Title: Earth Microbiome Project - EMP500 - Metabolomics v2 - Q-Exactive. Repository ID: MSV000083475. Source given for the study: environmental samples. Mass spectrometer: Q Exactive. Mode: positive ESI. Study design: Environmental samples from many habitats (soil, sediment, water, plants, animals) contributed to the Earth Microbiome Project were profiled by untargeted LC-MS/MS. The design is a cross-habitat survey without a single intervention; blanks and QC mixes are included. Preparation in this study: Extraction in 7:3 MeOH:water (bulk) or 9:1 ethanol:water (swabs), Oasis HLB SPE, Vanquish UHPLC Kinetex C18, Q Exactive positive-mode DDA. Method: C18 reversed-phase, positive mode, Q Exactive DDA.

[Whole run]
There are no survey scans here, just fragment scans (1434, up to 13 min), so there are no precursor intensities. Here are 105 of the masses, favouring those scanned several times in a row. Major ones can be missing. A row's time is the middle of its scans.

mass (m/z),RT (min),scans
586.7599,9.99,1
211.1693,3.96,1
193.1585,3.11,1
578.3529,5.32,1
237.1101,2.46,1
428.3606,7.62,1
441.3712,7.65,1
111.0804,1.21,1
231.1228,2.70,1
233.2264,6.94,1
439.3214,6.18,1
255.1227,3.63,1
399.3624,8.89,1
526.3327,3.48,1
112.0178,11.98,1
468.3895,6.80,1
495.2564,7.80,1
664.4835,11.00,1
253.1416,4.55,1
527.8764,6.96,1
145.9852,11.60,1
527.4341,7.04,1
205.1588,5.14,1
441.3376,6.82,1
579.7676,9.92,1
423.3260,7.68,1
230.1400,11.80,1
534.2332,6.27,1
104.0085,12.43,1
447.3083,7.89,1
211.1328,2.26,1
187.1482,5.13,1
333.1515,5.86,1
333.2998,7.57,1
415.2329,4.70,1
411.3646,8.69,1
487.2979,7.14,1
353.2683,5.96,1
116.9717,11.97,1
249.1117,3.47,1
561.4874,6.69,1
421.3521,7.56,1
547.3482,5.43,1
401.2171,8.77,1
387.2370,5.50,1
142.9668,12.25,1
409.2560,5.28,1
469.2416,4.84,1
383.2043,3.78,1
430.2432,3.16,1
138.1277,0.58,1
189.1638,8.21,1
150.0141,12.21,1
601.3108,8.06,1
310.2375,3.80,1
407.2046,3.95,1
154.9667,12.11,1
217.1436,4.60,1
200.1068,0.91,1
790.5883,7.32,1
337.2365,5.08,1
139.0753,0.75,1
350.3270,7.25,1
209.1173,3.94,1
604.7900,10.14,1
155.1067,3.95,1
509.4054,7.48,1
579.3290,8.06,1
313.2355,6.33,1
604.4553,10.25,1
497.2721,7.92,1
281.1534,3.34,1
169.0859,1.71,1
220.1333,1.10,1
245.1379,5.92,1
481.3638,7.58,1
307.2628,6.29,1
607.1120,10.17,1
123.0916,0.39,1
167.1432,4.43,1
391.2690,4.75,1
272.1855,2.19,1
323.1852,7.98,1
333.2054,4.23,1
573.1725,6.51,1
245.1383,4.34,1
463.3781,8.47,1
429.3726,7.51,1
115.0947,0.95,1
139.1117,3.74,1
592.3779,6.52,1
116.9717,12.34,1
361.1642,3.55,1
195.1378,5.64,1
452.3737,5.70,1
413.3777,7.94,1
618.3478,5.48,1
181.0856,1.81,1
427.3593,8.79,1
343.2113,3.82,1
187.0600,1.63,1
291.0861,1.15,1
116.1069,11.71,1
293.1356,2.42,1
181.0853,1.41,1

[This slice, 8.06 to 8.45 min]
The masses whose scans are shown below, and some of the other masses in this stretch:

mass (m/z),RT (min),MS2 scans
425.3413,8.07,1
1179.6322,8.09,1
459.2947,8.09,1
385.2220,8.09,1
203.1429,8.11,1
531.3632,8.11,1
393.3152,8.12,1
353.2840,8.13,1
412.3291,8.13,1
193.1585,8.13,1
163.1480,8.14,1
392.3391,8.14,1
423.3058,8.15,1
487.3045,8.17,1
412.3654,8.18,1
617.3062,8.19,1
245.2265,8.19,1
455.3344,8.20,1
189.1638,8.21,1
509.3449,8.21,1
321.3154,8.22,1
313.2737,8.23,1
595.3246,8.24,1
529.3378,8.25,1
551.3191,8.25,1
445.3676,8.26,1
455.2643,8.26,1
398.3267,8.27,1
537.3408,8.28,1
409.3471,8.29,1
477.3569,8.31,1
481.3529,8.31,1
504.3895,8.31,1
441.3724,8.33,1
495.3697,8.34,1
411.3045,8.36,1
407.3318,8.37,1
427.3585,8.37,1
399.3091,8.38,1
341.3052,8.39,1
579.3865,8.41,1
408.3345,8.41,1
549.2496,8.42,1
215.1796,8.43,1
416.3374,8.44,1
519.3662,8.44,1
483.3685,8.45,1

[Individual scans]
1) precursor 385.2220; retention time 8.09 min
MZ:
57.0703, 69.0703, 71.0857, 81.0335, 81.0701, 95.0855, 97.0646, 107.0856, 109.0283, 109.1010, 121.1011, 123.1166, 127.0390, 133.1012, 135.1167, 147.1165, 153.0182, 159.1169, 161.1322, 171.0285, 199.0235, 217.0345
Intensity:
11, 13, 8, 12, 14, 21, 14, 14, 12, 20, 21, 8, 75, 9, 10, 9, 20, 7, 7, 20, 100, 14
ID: The ion is C20H33O7+. Confidence 0.96.
Peaks: 217.0345: C8H9O7+; 199.0235: C8H7O6+; 171.0285: C7H7O5+; 161.1322: C12H17+; 159.1169: C12H15+; 153.0182: C7H5O4+; 147.1165: C11H15+; 135.1167: C10H15+; 133.1012: C10H13+; 127.0390: C6H7O3+; 123.1166: C9H15+; 109.1010: C8H13+; 109.0283: C6H5O2+; 107.0856: C8H11+; 97.0646: C6H9O+; 95.0855: C7H11+; 81.0701: C6H9+; 81.0335: C5H5O+; 71.0857: C5H11+; 69.0703: C5H9+; 57.0703: C4H9+

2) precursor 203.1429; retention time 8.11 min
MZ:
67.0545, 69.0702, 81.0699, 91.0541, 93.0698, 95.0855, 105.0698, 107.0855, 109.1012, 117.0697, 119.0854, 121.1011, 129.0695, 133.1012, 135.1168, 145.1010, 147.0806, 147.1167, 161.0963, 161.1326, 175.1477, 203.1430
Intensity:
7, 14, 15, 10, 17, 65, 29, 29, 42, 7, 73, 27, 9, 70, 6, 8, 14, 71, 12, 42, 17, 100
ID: The ion is C14H19O+. Confidence 1.00.
Peaks: 203.1430: C14H19O+ precursor; 175.1477: C13H19+; 161.1326: C12H17+; 161.0963: C11H13O+; 147.1167: C11H15+; 147.0806: C10H11O+; 145.1010: C11H13+; 135.1168: C10H15+; 133.1012: C10H13+; 129.0695: C10H9+; 119.0854: C9H11+; 117.0697: C9H9+; 109.1012: C8H13+; 107.0855: C8H11+; 105.0698: C8H9+; 95.0855: C7H11+; 93.0698: C7H9+; 91.0541: C7H7+; 81.0699: C6H9+; 69.0702: C5H9+; 67.0545: C5H7+

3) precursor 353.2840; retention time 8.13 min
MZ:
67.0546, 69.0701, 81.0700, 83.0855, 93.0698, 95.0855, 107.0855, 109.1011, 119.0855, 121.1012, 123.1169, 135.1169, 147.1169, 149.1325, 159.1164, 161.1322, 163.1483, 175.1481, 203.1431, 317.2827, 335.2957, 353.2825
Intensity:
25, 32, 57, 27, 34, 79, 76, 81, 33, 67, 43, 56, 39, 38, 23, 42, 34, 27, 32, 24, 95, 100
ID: The ion is C25H37O+. Another ion of the same compound would help confirm this. Confidence 0.93.
Peaks: 353.2825: C25H37O+ precursor; 203.1431: C14H19O+; 175.1481: C13H19+; 163.1483: C12H19+; 161.1322: C12H17+; 159.1164: C12H15+; 149.1325: C11H17+; 147.1169: C11H15+; 135.1169: C10H15+; 123.1169: C9H15+; 119.0855: C9H11+; 109.1011: C8H13+; 107.0855: C8H11+; 95.0855: C7H11+; 93.0698: C7H9+; 83.0855: C6H11+; 81.0700: C6H9+; 69.0701: C5H9+; 67.0546: C5H7+

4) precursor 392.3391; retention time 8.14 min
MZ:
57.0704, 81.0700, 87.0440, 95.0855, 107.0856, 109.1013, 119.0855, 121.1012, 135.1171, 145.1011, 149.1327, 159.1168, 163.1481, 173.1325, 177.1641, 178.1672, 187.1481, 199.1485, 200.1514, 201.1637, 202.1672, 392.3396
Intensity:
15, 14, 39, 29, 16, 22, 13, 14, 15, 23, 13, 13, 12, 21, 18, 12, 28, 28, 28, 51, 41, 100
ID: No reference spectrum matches. No formula scored well. Low-mass fragments fit 173.1325 C13H17+, 163.1481 C12H19+, 159.1168 C12H15+, 149.1327 C11H17+, 145.1011 C11H13+, 135.1171 C10H15+, 119.0855 C9H11+, 109.1013 C8H13+, 107.0856 C8H11+, 95.0855 C7H11+, 87.0440 C4H7O2+, 81.0700 C6H9+, 57.0704 C4H9+.

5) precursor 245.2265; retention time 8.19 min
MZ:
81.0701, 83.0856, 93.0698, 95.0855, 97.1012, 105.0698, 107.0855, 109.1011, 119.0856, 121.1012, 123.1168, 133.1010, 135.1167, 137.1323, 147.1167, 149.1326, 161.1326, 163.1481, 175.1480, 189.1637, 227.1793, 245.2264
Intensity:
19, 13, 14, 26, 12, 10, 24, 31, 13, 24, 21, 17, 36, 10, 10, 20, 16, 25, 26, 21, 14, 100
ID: The ion is C18H29+. Confidence 1.00.
Peaks: 245.2264: C18H29+ precursor; 189.1637: C14H21+; 175.1480: C13H19+; 163.1481: C12H19+; 161.1326: C12H17+; 149.1326: C11H17+; 147.1167: C11H15+; 137.1323: C10H17+; 135.1167: C10H15+; 133.1010: C10H13+; 123.1168: C9H15+; 119.0856: C9H11+; 109.1011: C8H13+; 107.0855: C8H11+; 105.0698: C8H9+; 97.1012: C7H13+; 95.0855: C7H11+; 93.0698: C7H9+; 83.0856: C6H11+; 81.0701: C6H9+

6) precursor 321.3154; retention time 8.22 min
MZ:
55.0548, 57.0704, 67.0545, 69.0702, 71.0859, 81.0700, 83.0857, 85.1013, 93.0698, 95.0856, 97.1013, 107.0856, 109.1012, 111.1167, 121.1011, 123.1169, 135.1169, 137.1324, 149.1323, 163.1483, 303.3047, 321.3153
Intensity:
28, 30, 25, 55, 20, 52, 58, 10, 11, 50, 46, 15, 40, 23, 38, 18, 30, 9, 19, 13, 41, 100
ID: The ion is C22H41O+. Confidence 1.00. Class: Fatty Acyls.
Peaks: 321.3153: C22H41O+ precursor; 303.3047: C22H39+; 163.1483: C12H19+; 149.1323: C11H17+; 137.1324: C10H17+; 135.1169: C10H15+; 123.1169: C9H15+; 111.1167: C8H15+; 109.1012: C8H13+; 107.0856: C8H11+; 97.1013: C7H13+; 95.0856: C7H11+; 93.0698: C7H9+; 85.1013: C6H13+; 83.0857: C6H11+; 81.0700: C6H9+; 71.0859: C5H11+; 69.0702: C5H9+; 67.0545: C5H7+; 57.0704: C4H9+; 55.0548: C4H7+

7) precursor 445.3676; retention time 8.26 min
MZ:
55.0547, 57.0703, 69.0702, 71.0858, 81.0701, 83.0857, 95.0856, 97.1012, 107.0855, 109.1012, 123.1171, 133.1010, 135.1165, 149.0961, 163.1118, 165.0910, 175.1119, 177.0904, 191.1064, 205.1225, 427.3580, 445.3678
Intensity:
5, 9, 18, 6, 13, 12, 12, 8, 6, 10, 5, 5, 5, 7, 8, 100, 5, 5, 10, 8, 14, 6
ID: The ion is C29H49O3+. Confidence 1.00. Class: Prenol lipids.
Peaks: 445.3678: C29H49O3+ precursor; 427.3580: C29H47O2+; 205.1225: C13H17O2+; 191.1064: C12H15O2+; 177.0904: C11H13O2+; 175.1119: C12H15O+; 165.0910: C10H13O2+; 163.1118: C11H15O+; 149.0961: C10H13O+; 135.1165: C10H15+; 133.1010: C10H13+; 123.1171: C9H15+; 109.1012: C8H13+; 107.0855: C8H11+; 97.1012: C7H13+; 95.0856: C7H11+; 83.0857: C6H11+; 81.0701: C6H9+; 71.0858: C5H11+; 69.0702: C5H9+; 57.0703: C4H9+; 55.0547: C4H7+

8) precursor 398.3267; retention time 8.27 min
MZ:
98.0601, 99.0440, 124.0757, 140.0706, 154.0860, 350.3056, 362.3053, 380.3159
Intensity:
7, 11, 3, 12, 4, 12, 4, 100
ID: The ion is C23H44NO4+. Confidence 0.99.
Peaks: 380.3159: C23H42NO3+; 362.3053: C23H40NO2+; 350.3056: C22H40NO2+; 140.0706: C7H10NO2+; 99.0440: C5H7O2+; 98.0601: C5H8NO+

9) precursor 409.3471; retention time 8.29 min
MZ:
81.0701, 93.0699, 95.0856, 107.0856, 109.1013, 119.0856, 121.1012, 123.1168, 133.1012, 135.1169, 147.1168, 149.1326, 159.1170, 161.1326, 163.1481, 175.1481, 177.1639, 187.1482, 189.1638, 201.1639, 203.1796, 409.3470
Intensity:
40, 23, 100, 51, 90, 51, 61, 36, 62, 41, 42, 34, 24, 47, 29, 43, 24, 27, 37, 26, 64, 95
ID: Level 3: related to the [M+H-H2O]+ ion of Beta-Boswellic acid, CC1CCC2(C)CCC3(C)C(=CCC4C5(C)CCC(O)C(C)(C(=O)O)C5CCC43C)C2C1C, with -CH2O (-30.0106 Da). That gives C29H45O+.
Peaks: 409.3470: C29H45O+ precursor; 203.1796: C15H23+; 201.1639: C15H21+; 189.1638: C14H21+; 187.1482: C14H19+; 177.1639: C13H21+; 175.1481: C13H19+; 163.1481: C12H19+; 161.1326: C12H17+; 159.1170: C12H15+; 149.1326: C11H17+; 147.1168: C11H15+; 135.1169: C10H15+; 133.1012: C10H13+; 123.1168: C9H15+; 119.0856: C9H11+; 109.1013: C8H13+; 107.0856: C8H11+; 95.0856: C7H11+; 93.0699: C7H9+; 81.0701: C6H9+

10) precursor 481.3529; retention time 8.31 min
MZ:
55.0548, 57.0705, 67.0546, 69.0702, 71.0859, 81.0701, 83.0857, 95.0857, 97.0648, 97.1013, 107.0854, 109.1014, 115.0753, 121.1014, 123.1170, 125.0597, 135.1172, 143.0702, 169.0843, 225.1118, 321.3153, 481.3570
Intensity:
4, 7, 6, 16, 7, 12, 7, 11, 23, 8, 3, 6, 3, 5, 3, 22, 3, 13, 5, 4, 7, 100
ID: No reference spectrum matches. Ranked ion formulas (unconfirmed): C28H49O6+ 0.76. If right, neutral C28H48O6, [M+H]+. Under C28H49O6+: fragment formulas: 321.3153 C22H41O+, 225.1118 C12H17O4+, 143.0702 C7H11O3+, 135.1172 C10H15+, 125.0597 C7H9O2+, 123.1170 C9H15+, 115.0753 C6H11O2+, 109.1014 C8H13+, 107.0854 C8H11+, 97.1013 C7H13+, 97.0648 C6H9O+, 95.0857 C7H11+, 83.0857 C6H11+, 81.0701 C6H9+, 71.0859 C5H11+, 69.0702 C5H9+, 67.0546 C5H7+, 57.0705 C4H9+, 55.0548 C4H7+.

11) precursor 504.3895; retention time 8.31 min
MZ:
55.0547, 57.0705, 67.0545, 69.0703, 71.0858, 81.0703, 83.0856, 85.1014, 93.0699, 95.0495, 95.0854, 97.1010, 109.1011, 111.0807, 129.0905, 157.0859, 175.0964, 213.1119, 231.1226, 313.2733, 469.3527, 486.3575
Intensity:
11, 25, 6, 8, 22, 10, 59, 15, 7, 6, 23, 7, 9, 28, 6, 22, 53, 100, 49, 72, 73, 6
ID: Ion C27H54NO7+, likely [M+NH4]+ of C27H50O7; structure open. Confidence 0.99. Class: Glycerolipids.
Peaks: 469.3527: C27H49O6+; 313.2733: C19H37O3+; 231.1226: C11H19O5+; 213.1119: C11H17O4+; 175.0964: C8H15O4+; 157.0859: C8H13O3+; 129.0905: C7H13O2+; 111.0807: C7H11O+; 109.1011: C8H13+; 97.1010: C7H13+; 95.0854: C7H11+; 95.0495: C6H7O+; 93.0699: C7H9+; 85.1014: C6H13+; 83.0856: C6H11+; 81.0703: C6H9+; 71.0858: C5H11+; 69.0703: C5H9+; 67.0545: C5H7+; 57.0705: C4H9+; 55.0547: C4H7+

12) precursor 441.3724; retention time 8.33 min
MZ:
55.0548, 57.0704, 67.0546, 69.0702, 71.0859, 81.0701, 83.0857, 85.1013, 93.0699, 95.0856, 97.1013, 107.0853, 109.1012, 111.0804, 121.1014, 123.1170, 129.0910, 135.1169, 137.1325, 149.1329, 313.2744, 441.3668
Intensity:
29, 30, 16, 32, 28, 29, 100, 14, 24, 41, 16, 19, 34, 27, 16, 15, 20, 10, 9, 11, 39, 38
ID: Best ion formula, uncertain: C30H49O2+. Confidence 0.70.
Peaks: 149.1329: C11H17+; 137.1325: C10H17+; 135.1169: C10H15+; 129.0910: C7H13O2+; 123.1170: C9H15+; 111.0804: C7H11O+; 109.1012: C8H13+; 107.0853: C8H11+; 97.1013: C7H13+; 95.0856: C7H11+; 93.0699: C7H9+; 85.1013: C6H13+; 83.0857: C6H11+; 81.0701: C6H9+; 71.0859: C5H11+; 69.0702: C5H9+; 67.0546: C5H7+; 57.0704: C4H9+; 55.0548: C4H7+

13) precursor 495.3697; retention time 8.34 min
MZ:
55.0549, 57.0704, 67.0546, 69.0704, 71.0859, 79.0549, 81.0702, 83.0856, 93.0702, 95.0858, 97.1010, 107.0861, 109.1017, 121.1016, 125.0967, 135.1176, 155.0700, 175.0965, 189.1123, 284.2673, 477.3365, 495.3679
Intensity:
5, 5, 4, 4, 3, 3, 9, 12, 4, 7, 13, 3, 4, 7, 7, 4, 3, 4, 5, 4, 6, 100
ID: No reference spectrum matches. No formula scored well. Low-mass fragments fit 155.0700 C8H11O3+, 97.1010 C7H13+, 95.0858 C7H11+, 93.0702 C7H9+, 83.0856 C6H11+, 81.0702 C6H9+, 71.0859 C5H11+, 67.0546 C5H7+.

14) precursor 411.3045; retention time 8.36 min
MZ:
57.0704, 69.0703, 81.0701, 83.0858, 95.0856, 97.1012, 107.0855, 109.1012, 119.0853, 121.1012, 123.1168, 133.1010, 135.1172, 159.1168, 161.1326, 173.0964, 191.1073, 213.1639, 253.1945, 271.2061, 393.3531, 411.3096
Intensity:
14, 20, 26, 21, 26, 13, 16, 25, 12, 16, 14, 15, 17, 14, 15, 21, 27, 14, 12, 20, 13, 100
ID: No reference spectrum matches. No formula scored well. Low-mass fragments fit 161.1326 C12H17+, 159.1168 C12H15+, 135.1172 C10H15+, 133.1010 C10H13+, 123.1168 C9H15+, 119.0853 C9H11+, 109.1012 C8H13+, 107.0855 C8H11+, 97.1012 C7H13+, 95.0856 C7H11+, 83.0858 C6H11+, 81.0701 C6H9+, 69.0703 C5H9+, 57.0704 C4H9+.

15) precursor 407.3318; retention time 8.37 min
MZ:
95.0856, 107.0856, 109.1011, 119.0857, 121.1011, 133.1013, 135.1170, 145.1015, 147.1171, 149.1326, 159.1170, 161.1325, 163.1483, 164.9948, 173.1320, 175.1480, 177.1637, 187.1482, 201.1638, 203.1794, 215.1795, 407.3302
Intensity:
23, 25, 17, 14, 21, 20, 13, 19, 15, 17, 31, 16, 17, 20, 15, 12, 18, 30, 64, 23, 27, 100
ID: The ion is C29H43O+. Confidence 0.97.
Peaks: 407.3302: C29H43O+ precursor; 215.1795: C16H23+; 203.1794: C15H23+; 201.1638: C15H21+; 187.1482: C14H19+; 177.1637: C13H21+; 175.1480: C13H19+; 173.1320: C13H17+; 163.1483: C12H19+; 161.1325: C12H17+; 159.1170: C12H15+; 149.1326: C11H17+; 147.1171: C11H15+; 145.1015: C11H13+; 135.1170: C10H15+; 133.1013: C10H13+; 119.0857: C9H11+; 109.1011: C8H13+; 107.0856: C8H11+; 95.0856: C7H11+

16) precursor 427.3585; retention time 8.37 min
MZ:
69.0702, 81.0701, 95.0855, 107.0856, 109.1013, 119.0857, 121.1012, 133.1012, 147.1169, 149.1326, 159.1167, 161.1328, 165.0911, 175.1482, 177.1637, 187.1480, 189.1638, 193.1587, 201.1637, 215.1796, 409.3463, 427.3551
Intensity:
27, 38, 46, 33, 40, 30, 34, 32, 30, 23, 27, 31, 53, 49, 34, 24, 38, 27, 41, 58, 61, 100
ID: The ion is C29H47O2+. Confidence 0.99.
Peaks: 427.3551: C29H47O2+ precursor; 409.3463: C29H45O+; 215.1796: C16H23+; 201.1637: C15H21+; 193.1587: C13H21O+; 189.1638: C14H21+; 187.1480: C14H19+; 177.1637: C13H21+; 175.1482: C13H19+; 165.0911: C10H13O2+; 161.1328: C12H17+; 159.1167: C12H15+; 149.1326: C11H17+; 147.1169: C11H15+; 133.1012: C10H13+; 119.0857: C9H11+; 109.1013: C8H13+; 107.0856: C8H11+; 95.0855: C7H11+; 81.0701: C6H9+; 69.0702: C5H9+

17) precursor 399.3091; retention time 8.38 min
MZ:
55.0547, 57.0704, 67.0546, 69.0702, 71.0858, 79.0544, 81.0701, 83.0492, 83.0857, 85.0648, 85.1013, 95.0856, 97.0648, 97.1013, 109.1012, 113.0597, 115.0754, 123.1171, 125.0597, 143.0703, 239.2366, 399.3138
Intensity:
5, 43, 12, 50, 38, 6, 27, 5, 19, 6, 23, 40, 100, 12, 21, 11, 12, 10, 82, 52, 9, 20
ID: Best ion formula, uncertain: C23H43O5+. Confidence 0.74.
Peaks: 399.3138: C23H43O5+ precursor; 239.2366: C16H31O+; 143.0703: C7H11O3+; 125.0597: C7H9O2+; 123.1171: C9H15+; 115.0754: C6H11O2+; 113.0597: C6H9O2+; 109.1012: C8H13+; 97.1013: C7H13+; 97.0648: C6H9O+; 95.0856: C7H11+; 85.1013: C6H13+; 85.0648: C5H9O+; 83.0857: C6H11+; 83.0492: C5H7O+; 81.0701: C6H9+; 79.0544: C6H7+; 71.0858: C5H11+; 69.0702: C5H9+; 67.0546: C5H7+; 57.0704: C4H9+; 55.0547: C4H7+

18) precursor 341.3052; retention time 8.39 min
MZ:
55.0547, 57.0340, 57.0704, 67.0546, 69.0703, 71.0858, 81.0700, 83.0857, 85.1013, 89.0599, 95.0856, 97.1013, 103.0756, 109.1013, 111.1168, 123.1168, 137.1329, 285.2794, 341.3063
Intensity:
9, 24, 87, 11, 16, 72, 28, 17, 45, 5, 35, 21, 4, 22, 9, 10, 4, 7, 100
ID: Tentatively the lipid MG 18:0 (C21H42O4, [M+H-H2O]+). Confidence 0.61.
Peaks: 341.3063: C21H41O3+ precursor; 285.2794: C18H37O2+; 137.1329: C10H17+; 123.1168: C9H15+; 111.1168: C8H15+; 109.1013: C8H13+; 103.0756: C5H11O2+; 97.1013: C7H13+; 95.0856: C7H11+; 85.1013: C6H13+; 83.0857: C6H11+; 81.0700: C6H9+; 71.0858: C5H11+; 69.0703: C5H9+; 67.0546: C5H7+; 57.0704: C4H9+; 57.0340: C3H5O+; 55.0547: C4H7+

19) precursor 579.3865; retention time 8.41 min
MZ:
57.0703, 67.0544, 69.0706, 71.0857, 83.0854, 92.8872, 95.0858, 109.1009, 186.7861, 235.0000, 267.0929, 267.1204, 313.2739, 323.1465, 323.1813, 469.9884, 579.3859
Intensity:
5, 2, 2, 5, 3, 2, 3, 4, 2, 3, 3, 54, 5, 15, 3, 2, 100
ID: Best ion formula, uncertain: C31H56NaO8+.
Peaks: 579.3859: C31H56NaO8+ precursor; 323.1465: C15H24NaO6+; 313.2739: C19H37O3+; 267.1204: C12H20NaO5+; 109.1009: C8H13+; 95.0858: C7H11+; 83.0854: C6H11+; 71.0857: C5H11+; 69.0706: C5H9+; 57.0703: C4H9+

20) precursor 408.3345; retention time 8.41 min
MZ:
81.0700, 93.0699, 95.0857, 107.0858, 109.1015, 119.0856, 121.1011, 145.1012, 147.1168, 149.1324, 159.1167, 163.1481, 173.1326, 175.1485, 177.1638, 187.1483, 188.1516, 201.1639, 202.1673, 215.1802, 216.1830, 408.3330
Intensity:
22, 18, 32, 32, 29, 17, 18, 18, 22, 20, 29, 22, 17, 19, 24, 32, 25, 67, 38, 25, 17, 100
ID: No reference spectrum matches. No formula scored well. Low-mass fragments fit 173.1326 C13H17+, 163.1481 C12H19+, 159.1167 C12H15+, 149.1324 C11H17+, 147.1168 C11H15+, 145.1012 C11H13+, 119.0856 C9H11+, 109.1015 C8H13+, 107.0858 C8H11+, 95.0857 C7H11+, 93.0699 C7H9+, 81.0700 C6H9+.

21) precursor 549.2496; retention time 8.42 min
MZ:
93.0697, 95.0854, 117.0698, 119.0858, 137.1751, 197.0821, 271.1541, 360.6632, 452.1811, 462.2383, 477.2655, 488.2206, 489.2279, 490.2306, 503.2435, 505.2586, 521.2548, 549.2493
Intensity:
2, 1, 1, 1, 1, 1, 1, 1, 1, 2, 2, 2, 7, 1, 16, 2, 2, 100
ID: Ion C33H33N4O4+, likely [M+H]+ of C33H32N4O4; structure open. Confidence 0.85. Class: Tetrapyrroles and derivatives. This scan alone may not settle the call.
Ranked candidates for C33H32N4O4 [M+H]+: C=Cc1c(C)c2cc3nc4c5c6nc(cc7[nH]c(cc1[nH]2)c(C)c7CC)C(C)=C6C(=O)OC5(O)C(=O)CCC4C3C (29%); C=CC1=C(C)c2cc3[nH]c(c4c5[nH]c(cc6nc(cc1n2)C(C)=C6CC)c(C)c5C(=O)OC4=O)C(CCC=O)C3C (in silico) (3%); other (68%)
Peaks: 549.2493: C33H33N4O4+ precursor; 521.2548: C32H33N4O3+; 505.2586: C32H33N4O2+; 503.2435: C32H31N4O2+; 489.2279: C31H29N4O2+; 477.2655: C31H33N4O+; 197.0821: C11H9N4+; 119.0858: C9H11+; 117.0698: C9H9+; 95.0854: C7H11+; 93.0697: C7H9+

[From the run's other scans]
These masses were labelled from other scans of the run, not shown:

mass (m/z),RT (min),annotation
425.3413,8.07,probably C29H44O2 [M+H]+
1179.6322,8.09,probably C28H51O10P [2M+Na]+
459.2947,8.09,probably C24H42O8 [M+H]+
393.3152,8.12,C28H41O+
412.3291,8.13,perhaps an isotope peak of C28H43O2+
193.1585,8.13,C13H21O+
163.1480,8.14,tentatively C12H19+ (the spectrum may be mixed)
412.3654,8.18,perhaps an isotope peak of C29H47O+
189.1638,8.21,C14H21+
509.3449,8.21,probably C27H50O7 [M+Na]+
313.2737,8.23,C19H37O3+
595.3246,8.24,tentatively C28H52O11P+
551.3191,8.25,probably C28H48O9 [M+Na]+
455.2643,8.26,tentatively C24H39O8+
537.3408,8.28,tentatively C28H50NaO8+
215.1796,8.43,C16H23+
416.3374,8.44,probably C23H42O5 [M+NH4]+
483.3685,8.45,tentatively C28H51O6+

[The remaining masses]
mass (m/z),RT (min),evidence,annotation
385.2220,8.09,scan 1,C20H33O7+
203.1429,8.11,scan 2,C14H19O+
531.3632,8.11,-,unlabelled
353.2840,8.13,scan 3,probably C25H37O+
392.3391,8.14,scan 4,unlabelled
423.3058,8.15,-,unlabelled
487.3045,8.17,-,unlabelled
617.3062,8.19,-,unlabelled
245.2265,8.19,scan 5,C18H29+
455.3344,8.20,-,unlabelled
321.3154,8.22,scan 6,C22H41O+
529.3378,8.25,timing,probably [M+H]+ of the molecule that gives 551.3191 (C28H48O9)
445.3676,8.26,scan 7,C29H49O3+
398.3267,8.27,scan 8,C23H44NO4+
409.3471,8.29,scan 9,C29H45O+
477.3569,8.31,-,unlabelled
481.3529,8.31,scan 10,unlabelled
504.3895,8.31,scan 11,probably C27H50O7 [M+NH4]+
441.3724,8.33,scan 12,tentatively C30H49O2+
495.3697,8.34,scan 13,unlabelled
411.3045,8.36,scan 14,unlabelled
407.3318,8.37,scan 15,C29H43O+
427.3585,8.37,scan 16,C29H47O2+
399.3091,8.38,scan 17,tentatively C23H43O5+
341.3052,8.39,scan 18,"tentatively MG 18:0, C21H42O4 [M+H-H2O]+"
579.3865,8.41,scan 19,tentatively C31H56NaO8+
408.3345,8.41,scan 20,unlabelled
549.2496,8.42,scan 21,probably C33H32N4O4 [M+H]+
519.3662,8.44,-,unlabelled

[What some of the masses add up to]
- At 8.25 min, 2 masses probably come from one molecule, C28H48O9: 551.3191 [M+Na]+ and 529.3378 [M+H]+.